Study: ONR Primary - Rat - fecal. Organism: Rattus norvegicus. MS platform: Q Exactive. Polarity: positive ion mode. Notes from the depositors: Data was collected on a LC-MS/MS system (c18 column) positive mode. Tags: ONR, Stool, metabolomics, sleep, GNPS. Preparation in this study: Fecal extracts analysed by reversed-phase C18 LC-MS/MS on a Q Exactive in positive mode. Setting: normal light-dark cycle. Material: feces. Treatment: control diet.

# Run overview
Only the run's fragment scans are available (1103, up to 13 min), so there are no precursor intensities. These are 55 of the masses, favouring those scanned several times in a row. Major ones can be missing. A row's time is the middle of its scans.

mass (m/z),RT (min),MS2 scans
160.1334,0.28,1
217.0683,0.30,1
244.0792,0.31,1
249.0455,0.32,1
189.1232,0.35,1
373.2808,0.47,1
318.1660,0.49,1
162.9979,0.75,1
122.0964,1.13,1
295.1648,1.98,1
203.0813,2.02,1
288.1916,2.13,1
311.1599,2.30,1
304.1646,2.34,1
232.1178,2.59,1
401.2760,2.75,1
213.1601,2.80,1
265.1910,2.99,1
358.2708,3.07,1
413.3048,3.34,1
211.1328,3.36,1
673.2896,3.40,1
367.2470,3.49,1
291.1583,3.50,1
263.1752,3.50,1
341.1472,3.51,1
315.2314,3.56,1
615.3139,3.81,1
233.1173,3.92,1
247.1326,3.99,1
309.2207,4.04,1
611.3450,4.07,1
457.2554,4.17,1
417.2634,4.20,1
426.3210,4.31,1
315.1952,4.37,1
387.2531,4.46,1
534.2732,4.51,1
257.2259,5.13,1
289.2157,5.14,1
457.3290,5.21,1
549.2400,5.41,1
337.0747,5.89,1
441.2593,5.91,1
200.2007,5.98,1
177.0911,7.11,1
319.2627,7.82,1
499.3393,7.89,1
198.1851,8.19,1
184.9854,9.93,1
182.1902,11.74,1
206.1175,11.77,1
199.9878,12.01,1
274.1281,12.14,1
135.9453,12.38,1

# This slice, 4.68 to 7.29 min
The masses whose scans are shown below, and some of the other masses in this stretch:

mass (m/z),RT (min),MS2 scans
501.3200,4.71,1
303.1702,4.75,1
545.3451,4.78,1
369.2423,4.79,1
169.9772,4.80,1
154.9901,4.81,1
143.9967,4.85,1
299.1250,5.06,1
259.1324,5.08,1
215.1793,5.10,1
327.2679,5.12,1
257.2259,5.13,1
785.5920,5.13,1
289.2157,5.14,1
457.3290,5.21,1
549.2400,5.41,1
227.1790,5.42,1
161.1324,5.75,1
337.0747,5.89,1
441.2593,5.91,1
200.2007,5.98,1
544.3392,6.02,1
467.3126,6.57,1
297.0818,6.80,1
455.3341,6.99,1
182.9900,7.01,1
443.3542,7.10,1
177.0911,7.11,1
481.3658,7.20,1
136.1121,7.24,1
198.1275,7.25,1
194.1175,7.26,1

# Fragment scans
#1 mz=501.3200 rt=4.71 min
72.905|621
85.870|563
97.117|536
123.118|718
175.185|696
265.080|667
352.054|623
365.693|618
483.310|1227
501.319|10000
Ion formula probably C30H45O6+. A better scan would help confirm this.

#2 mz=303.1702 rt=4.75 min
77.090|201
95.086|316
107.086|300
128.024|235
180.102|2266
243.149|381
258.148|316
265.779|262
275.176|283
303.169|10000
Likely formula C17H22N2O3 ([M+H]+, ion C17H23N2O3+). Confidence 0.82.
Annotated peaks: m/z 95.086 C7H11+; m/z 107.086 C8H11+; m/z 180.102 C10H14NO2+; m/z 243.149 C15H19N2O+ (C2H4O2 lost); m/z 258.148 C16H20NO2+ (CH3NO lost); m/z 275.176 C16H23N2O2+ (CO lost); m/z 303.169 C17H23N2O3+ precursor

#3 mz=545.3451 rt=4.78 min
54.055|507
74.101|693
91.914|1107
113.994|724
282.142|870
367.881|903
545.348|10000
Ion formula probably C30H50NaO7+. A better scan would help confirm this.

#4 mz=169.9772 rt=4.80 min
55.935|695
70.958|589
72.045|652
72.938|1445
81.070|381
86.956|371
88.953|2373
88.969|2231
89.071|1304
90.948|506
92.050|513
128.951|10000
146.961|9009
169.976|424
Likely inorganic or metal-containing ion. Confidence 0.80.

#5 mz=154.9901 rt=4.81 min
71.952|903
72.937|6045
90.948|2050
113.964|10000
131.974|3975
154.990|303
Likely inorganic or metal-containing ion. Confidence 0.80.

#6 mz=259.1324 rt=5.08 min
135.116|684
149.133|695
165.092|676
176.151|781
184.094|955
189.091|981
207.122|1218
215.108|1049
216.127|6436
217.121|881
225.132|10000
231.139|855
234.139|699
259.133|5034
Ion formula probably C16H19O3+. A better scan would help confirm this. Some main peaks are unassigned, so the spectrum may be mixed.

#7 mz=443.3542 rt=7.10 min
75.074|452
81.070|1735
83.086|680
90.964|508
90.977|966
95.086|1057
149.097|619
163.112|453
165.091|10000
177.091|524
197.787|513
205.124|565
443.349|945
Likely formula C29H46O3 ([M+H]+, ion C29H47O3+). Confidence 0.70. Likely class: Prenol lipids.
Chance of each structure: 0.09 13'-carboxy-alpha-tocopherol, Cc1c(C)c2c(c(C)c1O)CCC(C)(CCCC(C)CCCC(C)CCCC(C)C(=O)O)O2 as [M+H-H2O]+; 0.06 CC(C)=CCCC(C)=CCCC(C)=CCCC(C)(O)CCc1c(C)c(C)c(O)c(O)c1C as [M+H]+; 0.06 CC(C)=CCCC(C)=CCCC(C)=CCCC(C)(O)CCc1c(C)c(O)c(C)c(C)c1O as [M+H]+; 0.05 CC(C)=CCCC(C)=CCCC(C)=CCCC(C)(O)CCc1c(C)c(C)c(C)c(O)c1O as [M+H]+; 0.74 something else
Annotated peaks: m/z 81.070 C6H9+; m/z 83.086 C6H11+; m/z 95.086 C7H11+; m/z 149.097 C10H13O+; m/z 163.112 C11H15O+; m/z 165.091 C10H13O2+; m/z 177.091 C11H13O2+; m/z 443.349 C29H47O3+ precursor

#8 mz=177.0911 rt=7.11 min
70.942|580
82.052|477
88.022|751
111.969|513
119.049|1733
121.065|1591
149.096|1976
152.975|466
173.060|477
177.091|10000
The ion is C11H13O2+. A better scan would help confirm this. Confidence 0.98.
Chance of each structure for C11H12O2 [M+H]+: 0.10 3-(4-methoxyphenyl)-2-methylprop-2-enal, COc1ccc(C=C(C)C=O)cc1; 0.90 something else
Annotated peaks: m/z 119.049 C8H7O+ (C3H6O lost); m/z 121.065 C8H9O+ (C3H4O lost); m/z 149.096 C10H13O+ (CO lost); m/z 177.091 C11H13O2+ precursor

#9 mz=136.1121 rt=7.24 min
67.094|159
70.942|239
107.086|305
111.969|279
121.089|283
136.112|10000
The ion is C9H14N+.

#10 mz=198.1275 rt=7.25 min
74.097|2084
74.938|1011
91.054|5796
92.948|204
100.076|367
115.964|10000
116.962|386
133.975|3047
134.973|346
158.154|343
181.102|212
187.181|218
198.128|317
The ion is C14H16N+. Some main peaks are unassigned, so the spectrum may be mixed.

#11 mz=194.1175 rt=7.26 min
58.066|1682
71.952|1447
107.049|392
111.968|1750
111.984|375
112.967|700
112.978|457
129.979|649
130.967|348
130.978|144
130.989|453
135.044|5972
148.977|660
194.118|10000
Likely formula C11H16NO2 ([M]+, ion C11H16NO2+). Confidence 0.74.
Chance of each structure for C11H16NO2 [M]+: 0.53 (4-carboxyphenyl)methyl-trimethylazanium, C[N+](C)(C)Cc1ccc(C(=O)O)cc1; 0.47 something else
Annotated peaks: m/z 58.066 C3H8N+; m/z 107.049 C7H7O+ (C4H9NO lost); m/z 135.044 C8H7O2+ (C3H9N lost); m/z 194.118 C11H16NO2+ precursor

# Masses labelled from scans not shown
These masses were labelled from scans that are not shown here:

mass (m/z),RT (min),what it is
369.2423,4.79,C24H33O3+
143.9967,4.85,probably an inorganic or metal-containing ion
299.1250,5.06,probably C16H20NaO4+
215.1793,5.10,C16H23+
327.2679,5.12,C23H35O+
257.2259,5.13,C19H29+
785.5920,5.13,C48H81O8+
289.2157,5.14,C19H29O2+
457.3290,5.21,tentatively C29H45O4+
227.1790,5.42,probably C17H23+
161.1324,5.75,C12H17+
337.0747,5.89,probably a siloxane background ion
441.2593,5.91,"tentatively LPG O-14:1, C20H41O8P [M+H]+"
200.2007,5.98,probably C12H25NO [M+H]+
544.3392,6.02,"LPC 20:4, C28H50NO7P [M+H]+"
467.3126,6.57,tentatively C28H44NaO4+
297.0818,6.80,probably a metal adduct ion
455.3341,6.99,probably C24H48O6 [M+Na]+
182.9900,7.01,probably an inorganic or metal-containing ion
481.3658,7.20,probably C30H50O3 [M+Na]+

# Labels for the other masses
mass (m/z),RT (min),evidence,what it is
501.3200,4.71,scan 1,tentatively C30H45O6+
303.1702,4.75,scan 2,probably C17H22N2O3 [M+H]+
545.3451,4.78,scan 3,tentatively C30H50NaO7+
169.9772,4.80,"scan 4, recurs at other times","probably an inorganic or metal-containing ion (perhaps background, or a peak's tail)"
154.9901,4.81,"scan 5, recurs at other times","probably an inorganic or metal-containing ion (perhaps background, or a peak's tail)"
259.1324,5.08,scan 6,tentatively C16H19O3+ (the spectrum may be mixed)
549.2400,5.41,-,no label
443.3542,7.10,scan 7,probably C29H46O3 [M+H]+
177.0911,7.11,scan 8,probably C11H13O2+
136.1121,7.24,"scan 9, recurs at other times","probably C9H14N+ (perhaps background, or a peak's tail)"
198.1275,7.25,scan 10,probably C14H16N+ (the spectrum may be mixed)
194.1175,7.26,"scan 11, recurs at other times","probably C11H16NO2 [M]+ (perhaps background, or a peak's tail)"